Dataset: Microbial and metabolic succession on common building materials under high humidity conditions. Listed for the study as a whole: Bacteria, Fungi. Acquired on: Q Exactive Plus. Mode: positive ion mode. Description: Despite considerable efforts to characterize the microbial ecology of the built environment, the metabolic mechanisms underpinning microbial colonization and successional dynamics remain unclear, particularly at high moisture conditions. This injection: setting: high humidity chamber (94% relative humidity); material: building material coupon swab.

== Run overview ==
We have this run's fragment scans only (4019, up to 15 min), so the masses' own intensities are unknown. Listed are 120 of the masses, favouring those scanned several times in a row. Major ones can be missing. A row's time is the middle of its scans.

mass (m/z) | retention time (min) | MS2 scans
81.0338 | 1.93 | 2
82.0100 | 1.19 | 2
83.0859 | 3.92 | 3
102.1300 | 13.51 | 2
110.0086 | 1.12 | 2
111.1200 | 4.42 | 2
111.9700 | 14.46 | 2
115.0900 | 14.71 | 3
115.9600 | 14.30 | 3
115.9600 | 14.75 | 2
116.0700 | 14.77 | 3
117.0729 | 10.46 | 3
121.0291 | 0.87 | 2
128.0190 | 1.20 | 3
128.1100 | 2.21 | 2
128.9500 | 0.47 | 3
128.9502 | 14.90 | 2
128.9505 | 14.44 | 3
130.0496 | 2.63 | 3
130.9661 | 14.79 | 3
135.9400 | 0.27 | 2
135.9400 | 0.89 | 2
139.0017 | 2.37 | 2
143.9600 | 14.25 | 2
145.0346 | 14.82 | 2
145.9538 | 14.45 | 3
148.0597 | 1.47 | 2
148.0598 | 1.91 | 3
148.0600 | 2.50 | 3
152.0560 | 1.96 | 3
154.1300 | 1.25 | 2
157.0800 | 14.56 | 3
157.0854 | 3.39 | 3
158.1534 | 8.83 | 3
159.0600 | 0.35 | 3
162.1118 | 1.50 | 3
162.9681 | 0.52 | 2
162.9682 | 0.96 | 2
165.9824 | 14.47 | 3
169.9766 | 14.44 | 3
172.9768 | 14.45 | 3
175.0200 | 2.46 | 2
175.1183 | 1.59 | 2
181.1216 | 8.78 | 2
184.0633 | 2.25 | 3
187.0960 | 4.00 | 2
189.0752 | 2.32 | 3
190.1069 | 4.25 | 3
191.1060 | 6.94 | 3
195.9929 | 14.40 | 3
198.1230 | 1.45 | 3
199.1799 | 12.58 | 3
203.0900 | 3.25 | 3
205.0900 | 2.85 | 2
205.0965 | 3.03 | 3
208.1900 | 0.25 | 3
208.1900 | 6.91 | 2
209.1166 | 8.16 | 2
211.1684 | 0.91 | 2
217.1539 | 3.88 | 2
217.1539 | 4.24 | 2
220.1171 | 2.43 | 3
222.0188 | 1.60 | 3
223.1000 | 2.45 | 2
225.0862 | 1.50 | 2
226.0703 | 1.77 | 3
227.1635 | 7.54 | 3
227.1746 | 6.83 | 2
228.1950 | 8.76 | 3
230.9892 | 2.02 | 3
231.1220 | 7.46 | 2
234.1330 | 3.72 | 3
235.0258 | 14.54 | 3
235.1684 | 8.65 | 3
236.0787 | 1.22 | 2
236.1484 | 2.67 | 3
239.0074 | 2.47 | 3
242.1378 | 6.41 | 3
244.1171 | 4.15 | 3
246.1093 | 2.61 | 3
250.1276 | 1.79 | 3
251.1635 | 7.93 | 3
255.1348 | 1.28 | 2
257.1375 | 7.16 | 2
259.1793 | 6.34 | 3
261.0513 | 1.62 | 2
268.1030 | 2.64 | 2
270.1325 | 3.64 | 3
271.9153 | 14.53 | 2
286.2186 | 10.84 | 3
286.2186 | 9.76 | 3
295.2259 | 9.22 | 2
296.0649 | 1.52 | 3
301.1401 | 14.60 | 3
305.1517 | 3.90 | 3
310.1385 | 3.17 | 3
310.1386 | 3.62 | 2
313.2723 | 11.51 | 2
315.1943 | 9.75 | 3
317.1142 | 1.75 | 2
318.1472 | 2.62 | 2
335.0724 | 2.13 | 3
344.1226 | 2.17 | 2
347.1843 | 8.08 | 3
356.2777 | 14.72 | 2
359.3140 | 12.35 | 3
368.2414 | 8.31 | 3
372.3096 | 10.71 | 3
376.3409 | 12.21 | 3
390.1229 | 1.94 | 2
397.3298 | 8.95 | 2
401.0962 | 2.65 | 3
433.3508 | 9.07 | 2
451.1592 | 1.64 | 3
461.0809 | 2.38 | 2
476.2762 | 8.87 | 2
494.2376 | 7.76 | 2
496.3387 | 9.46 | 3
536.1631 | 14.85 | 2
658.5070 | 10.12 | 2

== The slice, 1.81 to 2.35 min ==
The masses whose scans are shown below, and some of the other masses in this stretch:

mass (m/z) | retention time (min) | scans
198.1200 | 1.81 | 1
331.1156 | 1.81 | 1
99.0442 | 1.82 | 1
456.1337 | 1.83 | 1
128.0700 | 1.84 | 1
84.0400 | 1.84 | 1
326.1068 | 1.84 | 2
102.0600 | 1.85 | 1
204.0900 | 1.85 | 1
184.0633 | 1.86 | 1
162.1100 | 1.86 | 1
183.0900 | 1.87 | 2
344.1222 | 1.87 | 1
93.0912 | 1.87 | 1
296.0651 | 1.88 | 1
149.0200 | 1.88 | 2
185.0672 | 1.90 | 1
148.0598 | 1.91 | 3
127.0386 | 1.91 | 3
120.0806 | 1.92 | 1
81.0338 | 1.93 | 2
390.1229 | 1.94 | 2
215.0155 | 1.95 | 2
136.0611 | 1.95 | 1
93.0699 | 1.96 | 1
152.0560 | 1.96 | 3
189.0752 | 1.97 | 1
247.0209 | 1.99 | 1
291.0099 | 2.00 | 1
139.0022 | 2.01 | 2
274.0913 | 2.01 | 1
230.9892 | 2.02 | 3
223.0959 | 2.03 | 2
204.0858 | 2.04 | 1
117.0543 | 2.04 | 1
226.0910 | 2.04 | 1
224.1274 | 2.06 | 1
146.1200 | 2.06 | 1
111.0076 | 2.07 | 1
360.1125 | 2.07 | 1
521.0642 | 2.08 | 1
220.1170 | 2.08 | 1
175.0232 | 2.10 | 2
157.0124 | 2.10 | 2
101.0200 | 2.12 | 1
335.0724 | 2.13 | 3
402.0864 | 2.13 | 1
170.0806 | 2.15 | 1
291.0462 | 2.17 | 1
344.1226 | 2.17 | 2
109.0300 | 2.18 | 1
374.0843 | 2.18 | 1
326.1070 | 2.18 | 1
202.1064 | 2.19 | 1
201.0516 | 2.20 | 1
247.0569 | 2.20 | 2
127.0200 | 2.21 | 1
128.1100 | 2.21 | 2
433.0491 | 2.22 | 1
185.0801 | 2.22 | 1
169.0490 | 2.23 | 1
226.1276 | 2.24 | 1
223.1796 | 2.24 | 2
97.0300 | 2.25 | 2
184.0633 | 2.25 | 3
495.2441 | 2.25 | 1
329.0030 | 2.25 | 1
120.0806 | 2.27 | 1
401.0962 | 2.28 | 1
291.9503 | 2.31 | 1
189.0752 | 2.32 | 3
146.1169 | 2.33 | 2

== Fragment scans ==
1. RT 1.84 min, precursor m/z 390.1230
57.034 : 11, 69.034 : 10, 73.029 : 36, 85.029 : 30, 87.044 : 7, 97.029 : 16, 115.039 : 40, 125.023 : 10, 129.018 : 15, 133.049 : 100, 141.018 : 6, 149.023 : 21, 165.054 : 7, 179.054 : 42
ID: C12H24NO13+; most likely C12H20O13 as [M+NH4]+. No structure assigned. (p = 0.99). Class: Organooxygen compounds.
Peak formulas, by exact mass: 179.054: C6H11O6+; 165.054: C9H9O3+; 149.023: C8H5O3+; 141.018: C6H5O4+; 133.049: C5H9O4+; 129.018: C5H5O4+; 125.023: C6H5O3+; 115.039: C5H7O3+; 97.029: C5H5O2+; 87.044: C4H7O2+; 85.029: C4H5O2+; 73.029: C3H5O2+; 69.034: C4H5O+; 57.034: C3H5O+
Candidates for C12H20O13 [M+NH4]+, with the chance of each: O=CC(O)C(O)C(O)C(O)C(=O)OC(C(=O)O)C(O)C(O)C(O)CO: 7%; O=CC(OC(=O)C(O)C(O)C(O)C(O)CO)C(O)C(O)C(O)C(=O)O: 3%; not listed: 90%

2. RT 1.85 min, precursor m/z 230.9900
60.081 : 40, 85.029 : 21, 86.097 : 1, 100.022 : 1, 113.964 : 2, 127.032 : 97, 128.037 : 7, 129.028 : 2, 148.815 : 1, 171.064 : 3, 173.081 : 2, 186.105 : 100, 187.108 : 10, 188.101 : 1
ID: Tentative composition C6H8KO7+. Another ion of the same compound would help confirm this. Much of the strong signal is not assigned to this ion.

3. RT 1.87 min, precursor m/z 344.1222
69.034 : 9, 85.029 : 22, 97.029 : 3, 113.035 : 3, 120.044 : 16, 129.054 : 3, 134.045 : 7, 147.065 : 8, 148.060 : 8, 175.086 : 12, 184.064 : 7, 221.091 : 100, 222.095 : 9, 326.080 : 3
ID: By mass alone: 85.029 C4H5O2+, 69.034 C4H5O+. Candidate ion formulas, none certain: C17H18N3O5+, score 0.14.

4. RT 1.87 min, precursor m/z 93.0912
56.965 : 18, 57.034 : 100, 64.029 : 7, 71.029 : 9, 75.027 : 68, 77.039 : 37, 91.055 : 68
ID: No annotation.

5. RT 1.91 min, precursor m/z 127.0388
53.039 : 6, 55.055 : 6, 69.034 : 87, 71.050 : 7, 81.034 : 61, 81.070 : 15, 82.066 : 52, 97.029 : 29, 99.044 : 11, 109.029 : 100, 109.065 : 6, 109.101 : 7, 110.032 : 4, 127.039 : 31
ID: Composition C6H7O3+; not identified further. (p = 0.98).
Peak formulas, by exact mass: 127.039: C6H7O3+ (precursor); 109.029: C6H5O2+ (H2O lost); 99.044: C5H7O2+ (CO lost); 97.029: C5H5O2+ (CH2O lost); 81.034: C5H5O+ (CH2O2 lost); 71.050: C4H7O+ (C2O2 lost); 69.034: C4H5O+ (C2H2O2 lost); 55.055: C4H7+ (C2O3 lost); 53.039: C4H5+ (C2H2O3 lost)

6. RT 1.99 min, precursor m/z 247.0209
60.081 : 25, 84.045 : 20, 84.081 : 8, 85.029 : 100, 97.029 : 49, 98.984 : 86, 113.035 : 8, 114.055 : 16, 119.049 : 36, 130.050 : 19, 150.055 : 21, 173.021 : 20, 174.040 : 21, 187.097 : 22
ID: C5H12O9P+; most likely C5H11O9P as [M+H]+. No structure assigned. (p = 0.83).
Peak formulas, by exact mass: 173.021: C3H10O6P+ (C2H2O3 lost); 98.984: H4O4P+; 97.029: C5H5O2+; 85.029: C4H5O2+
Candidates for C5H11O9P [M+H]+, with the chance of each: 5-phosphoarabinonic acid, O=C(O)C(O)C(O)C(O)COP(=O)(O)O: 43%; O=P(O)(O)OC1OC(O)C(O)C(O)C1O: 6%; not listed: 51%

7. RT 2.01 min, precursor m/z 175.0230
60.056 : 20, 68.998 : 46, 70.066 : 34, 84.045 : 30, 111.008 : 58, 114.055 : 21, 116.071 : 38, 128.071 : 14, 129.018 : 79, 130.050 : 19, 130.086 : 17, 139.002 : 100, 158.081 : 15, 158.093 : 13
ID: Neutral losses: 2 H2O to 139.002, CH2O2 to 129.018, CH2O2 + H2O to 111.008. By mass alone: 111.008 C5H3O3+.

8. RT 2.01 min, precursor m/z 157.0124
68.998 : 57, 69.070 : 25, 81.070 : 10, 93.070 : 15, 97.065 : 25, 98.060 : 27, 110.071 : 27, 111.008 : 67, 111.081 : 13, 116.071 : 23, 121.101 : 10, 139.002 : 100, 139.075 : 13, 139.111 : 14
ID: Composition C6H5O5+; not identified further. May be an in-source fragment. (p = 1.00).
Peak formulas, by exact mass: 111.008: C5H3O3+ (CH2O2 lost); 68.998: C3HO2+ (C3H4O3 lost)

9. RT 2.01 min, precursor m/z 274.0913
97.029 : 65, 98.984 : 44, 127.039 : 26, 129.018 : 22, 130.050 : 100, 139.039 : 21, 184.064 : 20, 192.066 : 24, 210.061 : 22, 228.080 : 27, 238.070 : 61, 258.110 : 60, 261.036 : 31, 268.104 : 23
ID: Composition C11H16NO7+; not identified further. (p = 0.95).
Peak formulas, by exact mass: 238.070: C11H12NO5+ (2 H2O lost); 210.061: C6H12NO7+ (C5H4 lost); 192.066: C10H10NO3+; 139.039: C7H7O3+; 130.050: C5H8NO3+; 129.018: C5H5O4+; 127.039: C6H7O3+; 97.029: C5H5O2+

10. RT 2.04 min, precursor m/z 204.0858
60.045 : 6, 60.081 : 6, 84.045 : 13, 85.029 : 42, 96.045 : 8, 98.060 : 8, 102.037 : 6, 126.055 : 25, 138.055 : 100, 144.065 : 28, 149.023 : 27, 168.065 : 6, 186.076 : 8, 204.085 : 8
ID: Composition C8H14NO5+; not identified further. (p = 1.00).
Peak formulas, by exact mass: 204.085: C8H14NO5+ (precursor); 186.076: C8H12NO4+ (H2O lost); 168.065: C8H10NO3+ (2 H2O lost); 144.065: C6H10NO3+ (C2H4O2 lost); 138.055: C7H8NO2+; 126.055: C6H8NO2+ (C2H6O3 lost); 98.060: C5H8NO+; 96.045: C5H6NO+; 85.029: C4H5O2+; 84.045: C4H6NO+; 60.081: C3H10N+; 60.045: C2H6NO+

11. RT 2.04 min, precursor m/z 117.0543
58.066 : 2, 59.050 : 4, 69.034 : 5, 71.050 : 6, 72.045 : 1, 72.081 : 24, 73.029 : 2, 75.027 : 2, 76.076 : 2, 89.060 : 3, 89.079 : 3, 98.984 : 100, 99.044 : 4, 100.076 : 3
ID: C5H9O3+; most likely C5H8O3 as [M+H]+. No structure assigned. Much of the strong signal is not assigned to this ion.

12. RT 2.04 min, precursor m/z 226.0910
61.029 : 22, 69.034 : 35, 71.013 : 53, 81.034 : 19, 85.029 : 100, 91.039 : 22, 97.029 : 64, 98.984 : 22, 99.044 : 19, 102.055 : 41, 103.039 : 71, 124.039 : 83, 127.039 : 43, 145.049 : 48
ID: Composition C7H16NO7+; not identified further. (p = 1.00).
Peak formulas, by exact mass: 145.049: C6H9O4+; 127.039: C6H7O3+; 103.039: C4H7O3+; 99.044: C5H7O2+; 97.029: C5H5O2+; 91.039: C3H7O3+; 85.029: C4H5O2+; 81.034: C5H5O+; 71.013: C3H3O2+; 69.034: C4H5O+; 61.029: C2H5O2+

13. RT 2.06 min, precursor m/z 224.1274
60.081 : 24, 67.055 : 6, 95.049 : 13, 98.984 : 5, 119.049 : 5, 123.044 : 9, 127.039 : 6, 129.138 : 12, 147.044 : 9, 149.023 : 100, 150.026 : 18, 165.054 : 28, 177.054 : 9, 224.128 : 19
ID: Tentative composition C12H18NO3+. Much of the strong signal is not assigned to this ion.

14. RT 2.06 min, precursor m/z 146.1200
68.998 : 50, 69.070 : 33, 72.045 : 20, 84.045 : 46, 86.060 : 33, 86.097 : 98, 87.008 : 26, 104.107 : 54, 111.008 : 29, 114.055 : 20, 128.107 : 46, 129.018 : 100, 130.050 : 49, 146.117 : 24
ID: Composition C7H16NO2+; not identified further. (p = 0.92).
Peak formulas, by exact mass: 146.117: C7H16NO2+ (precursor); 128.107: C7H14NO+ (H2O lost); 104.107: C5H14NO+ (C2H2O lost); 86.097: C5H12N+ (C2H4O2 lost); 86.060: C4H8NO+ (C3H8O lost); 84.045: C4H6NO+; 72.045: C3H6NO+ (C4H10O lost); 69.070: C5H9+ (C2H7NO2 lost)

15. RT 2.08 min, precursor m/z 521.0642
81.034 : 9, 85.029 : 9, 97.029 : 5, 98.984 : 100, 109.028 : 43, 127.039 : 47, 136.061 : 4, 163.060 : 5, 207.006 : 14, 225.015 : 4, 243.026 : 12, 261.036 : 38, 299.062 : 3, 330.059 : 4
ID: Composition C12H27O18P2+; not identified further. (p = 0.99). Class: Organooxygen compounds.
Peak formulas, by exact mass: 261.036: C6H14O9P+; 243.026: C6H12O8P+; 225.015: C6H10O7P+; 207.006: C6H8O6P+; 163.060: C6H11O5+; 127.039: C6H7O3+; 109.028: C6H5O2+; 98.984: H4O4P+; 97.029: C5H5O2+; 85.029: C4H5O2+; 81.034: C5H5O+

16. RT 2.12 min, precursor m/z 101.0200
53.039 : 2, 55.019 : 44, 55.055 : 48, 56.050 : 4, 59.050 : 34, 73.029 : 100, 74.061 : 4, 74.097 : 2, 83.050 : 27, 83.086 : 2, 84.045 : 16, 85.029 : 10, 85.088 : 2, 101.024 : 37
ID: No annotation.

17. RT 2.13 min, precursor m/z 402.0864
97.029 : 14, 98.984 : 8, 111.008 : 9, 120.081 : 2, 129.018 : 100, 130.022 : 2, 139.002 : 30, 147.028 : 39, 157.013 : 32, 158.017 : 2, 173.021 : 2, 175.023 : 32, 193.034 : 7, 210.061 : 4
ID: C12H20NO14+; most likely C12H16O14 as [M+NH4]+. No structure assigned. (p = 0.97). Class: Carboxylic acids and derivatives.
Peak formulas, by exact mass: 193.034: C6H9O7+; 175.023: C6H7O6+; 157.013: C6H5O5+; 147.028: C5H7O5+; 129.018: C5H5O4+; 111.008: C5H3O3+; 97.029: C5H5O2+

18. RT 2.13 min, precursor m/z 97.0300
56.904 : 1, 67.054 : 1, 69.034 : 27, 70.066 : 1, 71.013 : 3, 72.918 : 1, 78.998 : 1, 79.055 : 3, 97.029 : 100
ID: By mass alone: 71.013 C3H3O2+, 69.034 C4H5O+.

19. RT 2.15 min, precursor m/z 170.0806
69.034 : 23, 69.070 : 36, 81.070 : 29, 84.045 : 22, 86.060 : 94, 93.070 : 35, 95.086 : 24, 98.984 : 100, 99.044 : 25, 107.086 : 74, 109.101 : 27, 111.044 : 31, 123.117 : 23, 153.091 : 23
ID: Composition C8H12NO3+; not identified further. (p = 0.94).
Peak formulas, by exact mass: 111.044: C6H7O2+ (C2H5NO lost); 99.044: C5H7O2+ (C3H5NO lost); 95.086: C7H11+ (CHNO3 lost); 93.070: C7H9+ (CH3NO3 lost); 86.060: C4H8NO+ (C4H4O2 lost); 84.045: C4H6NO+ (C4H6O2 lost); 81.070: C6H9+ (C2H3NO3 lost); 69.070: C5H9+; 69.034: C4H5O+

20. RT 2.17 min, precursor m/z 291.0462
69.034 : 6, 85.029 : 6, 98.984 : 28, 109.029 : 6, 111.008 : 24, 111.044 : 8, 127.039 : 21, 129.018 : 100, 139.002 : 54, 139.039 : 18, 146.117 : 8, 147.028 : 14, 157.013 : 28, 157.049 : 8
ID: C7H16O10P+; most likely C7H15O10P as [M+H]+. No structure assigned. (p = 0.87).
Peak formulas, by exact mass: 157.049: C7H9O4+; 157.013: C6H5O5+; 147.028: C5H7O5+; 139.039: C7H7O3+; 129.018: C5H5O4+; 127.039: C6H7O3+; 111.044: C6H7O2+; 111.008: C5H3O3+; 109.029: C6H5O2+; 98.984: H4O4P+; 85.029: C4H5O2+; 69.034: C4H5O+
Candidates for C7H15O10P [M+H]+, with the chance of each: Sedoheptulose 7-phosphate, O=C(CO)C(O)C(O)C(O)C(O)COP(=O)(O)O: 17%; O=P(O)(O)OCC1OC(O)(CO)C(O)C(O)C1O: 7%; glycero-manno-heptose 7-phosphate, O=P(O)(O)OCC(O)C1OC(O)C(O)C(O)C1O: 7%; O=P(O)(O)OCC1(O)OC(CO)C(O)C(O)C1O: 6%; not listed: 63%

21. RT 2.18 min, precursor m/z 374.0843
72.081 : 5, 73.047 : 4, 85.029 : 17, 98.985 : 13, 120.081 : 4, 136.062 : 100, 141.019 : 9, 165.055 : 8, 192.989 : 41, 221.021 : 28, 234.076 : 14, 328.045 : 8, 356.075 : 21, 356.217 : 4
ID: Neutral losses: H2O to 356.075. Candidate ion formulas, none certain: C12H17N5O7P+, score 0.63. If right, neutral C12H16N5O7P, [M+H]+. Assuming C12H17N5O7P+: peaks explained: 356.075 C12H15N5O6P+, 328.045 C10H11N5O6P+, 221.021 C7H10O6P+, 192.989 C5H6O6P+, 165.055 C9H9O3+, 141.019 C6H5O4+, 136.062 C5H6N5+, 120.081 C8H10N+, 85.029 C4H5O2+, 72.081 C4H10N+.

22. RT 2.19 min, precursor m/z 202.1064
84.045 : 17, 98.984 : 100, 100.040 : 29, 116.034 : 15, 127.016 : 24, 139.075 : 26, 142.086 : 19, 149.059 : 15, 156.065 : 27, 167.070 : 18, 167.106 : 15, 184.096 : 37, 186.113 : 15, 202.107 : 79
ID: Composition C9H16NO4+; not identified further. (p = 1.00).
Peak formulas, by exact mass: 202.107: C9H16NO4+ (precursor); 184.096: C9H14NO3+ (H2O lost); 167.070: C9H11O3+ (H2O + NH3 lost); 156.065: C7H10NO3+ (C2H6O lost); 149.059: C9H9O2+ (2 H2O + NH3 lost); 142.086: C7H12NO2+ (C2H4O2 lost); 139.075: C8H11O2+ (CH5NO2 lost); 116.034: C4H6NO3+ (C5H10O lost); 100.040: C4H6NO2+; 84.045: C4H6NO+
Candidates for C9H17NO5 [M+H-H2O]+, with the chance of each: pantothenic acid, CC(C)(CO)C(O)C(=O)NCCC(=O)O: 16%; not listed: 84%

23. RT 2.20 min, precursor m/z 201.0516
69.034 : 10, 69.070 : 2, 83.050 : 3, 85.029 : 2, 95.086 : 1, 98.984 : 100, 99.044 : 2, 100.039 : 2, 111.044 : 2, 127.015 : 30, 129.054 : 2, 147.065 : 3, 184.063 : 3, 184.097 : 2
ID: C5H14O6P+; most likely C5H13O6P as [M+H]+. No structure assigned. (p = 0.93).
Peak formulas, by exact mass: 127.015: C2H8O4P+ (C3H6O2 lost); 98.984: H4O4P+; 69.034: C4H5O+
Candidates for C5H13O6P [M+H]+, with the chance of each: 1,3-dihydroxypropan-2-yl ethyl hydrogen phosphate, CCOP(=O)(O)OC(CO)CO: 28%; 2,3-dihydroxypropyl ethyl hydrogen phosphate, CCOP(=O)(O)OCC(O)CO: 21%; not listed: 51%

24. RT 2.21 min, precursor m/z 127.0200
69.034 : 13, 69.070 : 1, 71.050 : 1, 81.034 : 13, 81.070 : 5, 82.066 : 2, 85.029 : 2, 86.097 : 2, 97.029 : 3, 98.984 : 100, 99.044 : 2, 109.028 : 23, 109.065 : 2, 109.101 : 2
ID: By mass alone: 81.034 C5H5O+, 69.034 C4H5O+.

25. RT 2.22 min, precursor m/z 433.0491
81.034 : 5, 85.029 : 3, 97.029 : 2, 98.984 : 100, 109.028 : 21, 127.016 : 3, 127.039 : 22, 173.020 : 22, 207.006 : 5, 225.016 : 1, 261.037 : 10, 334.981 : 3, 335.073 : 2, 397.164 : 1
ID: By mass alone: 109.028 C6H5O2+, 81.034 C5H5O+. Candidate ion formulas, none certain: C14H19NaO12P+, score 0.47.

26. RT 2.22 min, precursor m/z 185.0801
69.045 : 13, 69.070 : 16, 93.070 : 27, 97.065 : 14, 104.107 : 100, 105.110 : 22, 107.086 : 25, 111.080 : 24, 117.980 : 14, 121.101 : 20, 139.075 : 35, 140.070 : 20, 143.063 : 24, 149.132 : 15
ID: C9H13O4+; most likely C9H12O4 as [M+H]+. No structure assigned.

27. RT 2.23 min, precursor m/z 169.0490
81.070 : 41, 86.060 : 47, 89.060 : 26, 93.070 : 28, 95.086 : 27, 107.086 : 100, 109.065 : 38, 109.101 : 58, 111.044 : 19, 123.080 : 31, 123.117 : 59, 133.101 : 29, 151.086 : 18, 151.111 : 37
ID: C8H9O4+; most likely C8H8O4 as [M+H]+. No structure assigned. Much of the strong signal is not assigned to this ion.

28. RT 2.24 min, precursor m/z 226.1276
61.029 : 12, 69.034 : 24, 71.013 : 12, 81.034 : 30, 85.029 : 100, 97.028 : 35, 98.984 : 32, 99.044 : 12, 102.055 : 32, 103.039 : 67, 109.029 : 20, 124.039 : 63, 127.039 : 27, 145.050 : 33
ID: Composition C8H20NO6+; not identified further. (p = 1.00). Class: Organooxygen compounds.
Peak formulas, by exact mass: 145.050: C6H9O4+; 127.039: C6H7O3+; 109.029: C6H5O2+; 103.039: C4H7O3+; 99.044: C5H7O2+; 97.028: C5H5O2+; 85.029: C4H5O2+; 81.034: C5H5O+; 71.013: C3H3O2+; 69.034: C4H5O+; 61.029: C2H5O2+

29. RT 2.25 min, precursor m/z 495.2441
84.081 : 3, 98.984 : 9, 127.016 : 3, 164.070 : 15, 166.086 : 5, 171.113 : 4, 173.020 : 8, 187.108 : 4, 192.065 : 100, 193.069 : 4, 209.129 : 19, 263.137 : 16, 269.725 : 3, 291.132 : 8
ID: [M+H]+ of C23H34N4O8; best candidate, uncertain: Ustiloxin D, CCC1(C)Oc2cc(ccc2O)C(O)C(NC)C(O)=NC(C(C)C)C(O)=NC1C(=O)NCC(=O)O. (p = 0.68).
Peak formulas, by exact mass: 291.132: C15H19N2O4+; 209.129: C11H17N2O2+; 192.065: C10H10NO3+; 173.020: C5H5N2O5+; 166.086: C9H12NO2+; 164.070: C9H10NO2+
Candidates for C23H34N4O8 [M+H]+, with the chance of each: Ustiloxin D, CCC1(C)Oc2cc(ccc2O)C(O)C(NC)C(O)=NC(C(C)C)C(O)=NC1C(=O)NCC(=O)O: 68%; not listed: 32%

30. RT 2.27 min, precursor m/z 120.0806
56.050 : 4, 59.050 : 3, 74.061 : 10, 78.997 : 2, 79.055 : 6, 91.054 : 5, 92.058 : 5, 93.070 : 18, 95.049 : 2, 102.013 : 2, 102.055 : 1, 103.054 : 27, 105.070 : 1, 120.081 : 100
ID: Composition C8H10N+; not identified further. (p = 1.00).
Peak formulas, by exact mass: 120.081: C8H10N+ (precursor); 103.054: C8H7+ (NH3 lost); 93.070: C7H9+ (HCN lost); 91.054: C7H7+ (CH3N lost); 79.055: C6H7+ (C2H3N lost); 56.050: C3H6N+ (C5H4 lost)

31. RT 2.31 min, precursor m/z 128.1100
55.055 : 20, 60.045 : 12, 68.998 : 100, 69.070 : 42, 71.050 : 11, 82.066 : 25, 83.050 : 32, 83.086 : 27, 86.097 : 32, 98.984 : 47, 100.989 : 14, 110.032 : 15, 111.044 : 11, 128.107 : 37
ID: No confident match or formula.

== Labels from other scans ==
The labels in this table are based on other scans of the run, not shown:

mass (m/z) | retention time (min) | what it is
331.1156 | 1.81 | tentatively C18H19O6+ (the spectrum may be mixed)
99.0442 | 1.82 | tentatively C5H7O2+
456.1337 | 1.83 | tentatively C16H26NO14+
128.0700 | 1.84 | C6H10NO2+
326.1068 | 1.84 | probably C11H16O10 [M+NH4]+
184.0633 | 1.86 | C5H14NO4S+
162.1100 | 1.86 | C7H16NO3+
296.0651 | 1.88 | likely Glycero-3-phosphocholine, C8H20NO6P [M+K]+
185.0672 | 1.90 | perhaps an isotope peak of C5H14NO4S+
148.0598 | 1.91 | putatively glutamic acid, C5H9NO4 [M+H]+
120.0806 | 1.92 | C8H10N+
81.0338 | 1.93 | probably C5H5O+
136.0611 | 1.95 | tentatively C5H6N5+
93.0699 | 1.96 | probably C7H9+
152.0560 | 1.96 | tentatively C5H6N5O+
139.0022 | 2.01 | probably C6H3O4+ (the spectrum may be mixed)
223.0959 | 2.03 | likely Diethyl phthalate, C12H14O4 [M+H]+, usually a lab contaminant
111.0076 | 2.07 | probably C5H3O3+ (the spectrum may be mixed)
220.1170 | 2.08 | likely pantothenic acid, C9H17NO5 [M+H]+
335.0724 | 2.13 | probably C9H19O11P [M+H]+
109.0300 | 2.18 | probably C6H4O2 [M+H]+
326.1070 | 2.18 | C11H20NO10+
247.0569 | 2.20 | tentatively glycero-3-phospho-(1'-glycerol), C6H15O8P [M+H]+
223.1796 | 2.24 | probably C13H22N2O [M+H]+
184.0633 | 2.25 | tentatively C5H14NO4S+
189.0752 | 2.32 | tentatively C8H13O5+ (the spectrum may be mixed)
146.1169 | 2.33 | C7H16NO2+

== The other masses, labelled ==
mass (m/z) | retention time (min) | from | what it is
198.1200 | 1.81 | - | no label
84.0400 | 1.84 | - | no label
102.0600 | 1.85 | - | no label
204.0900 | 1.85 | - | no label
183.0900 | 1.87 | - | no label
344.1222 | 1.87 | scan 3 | no label
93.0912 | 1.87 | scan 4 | no label
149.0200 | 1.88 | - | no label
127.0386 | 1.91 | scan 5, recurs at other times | C6H7O3+ (perhaps background, or a peak's tail)
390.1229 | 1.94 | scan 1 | probably C12H20O13 [M+NH4]+
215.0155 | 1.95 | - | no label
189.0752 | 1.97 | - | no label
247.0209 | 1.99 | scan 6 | probably C5H11O9P [M+H]+
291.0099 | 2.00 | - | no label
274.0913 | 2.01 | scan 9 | C11H16NO7+
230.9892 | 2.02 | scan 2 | tentatively C6H8KO7+ (the spectrum may be mixed)
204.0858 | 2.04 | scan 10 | C8H14NO5+
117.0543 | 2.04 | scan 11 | probably C5H8O3 [M+H]+ (the spectrum may be mixed)
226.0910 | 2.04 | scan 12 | C7H16NO7+
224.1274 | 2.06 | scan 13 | tentatively C12H18NO3+ (the spectrum may be mixed)
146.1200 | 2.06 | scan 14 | C7H16NO2+
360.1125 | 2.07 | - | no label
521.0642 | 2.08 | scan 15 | C12H27O18P2+
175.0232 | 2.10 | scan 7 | no label
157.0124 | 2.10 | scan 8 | C6H5O5+
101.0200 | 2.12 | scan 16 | no label
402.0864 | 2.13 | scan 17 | probably C12H16O14 [M+NH4]+
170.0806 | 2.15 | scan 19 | C8H12NO3+
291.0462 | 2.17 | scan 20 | probably C7H15O10P [M+H]+
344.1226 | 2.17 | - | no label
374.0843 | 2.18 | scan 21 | no label
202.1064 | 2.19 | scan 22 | C9H16NO4+
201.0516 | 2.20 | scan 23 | probably C5H13O6P [M+H]+
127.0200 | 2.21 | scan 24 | no label
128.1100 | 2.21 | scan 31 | no label
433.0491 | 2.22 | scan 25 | no label
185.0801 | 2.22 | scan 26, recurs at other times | probably C9H12O4 [M+H]+ (perhaps background, or a peak's tail)
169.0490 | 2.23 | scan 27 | probably C8H8O4 [M+H]+ (the spectrum may be mixed)
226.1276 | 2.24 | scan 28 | C8H20NO6+
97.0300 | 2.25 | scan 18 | no label
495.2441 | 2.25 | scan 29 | tentatively Ustiloxin D, C23H34N4O8 [M+H]+
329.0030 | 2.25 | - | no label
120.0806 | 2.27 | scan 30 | C8H10N+
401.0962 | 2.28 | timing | probably [2M+H]+ of the molecule that gives 201.0516 (C5H13O6P)
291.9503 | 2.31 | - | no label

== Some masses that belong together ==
- At 2.20 min, 2 masses probably come from one molecule, C5H13O6P: 201.0516 [M+H]+ and 401.0962 [2M+H]+.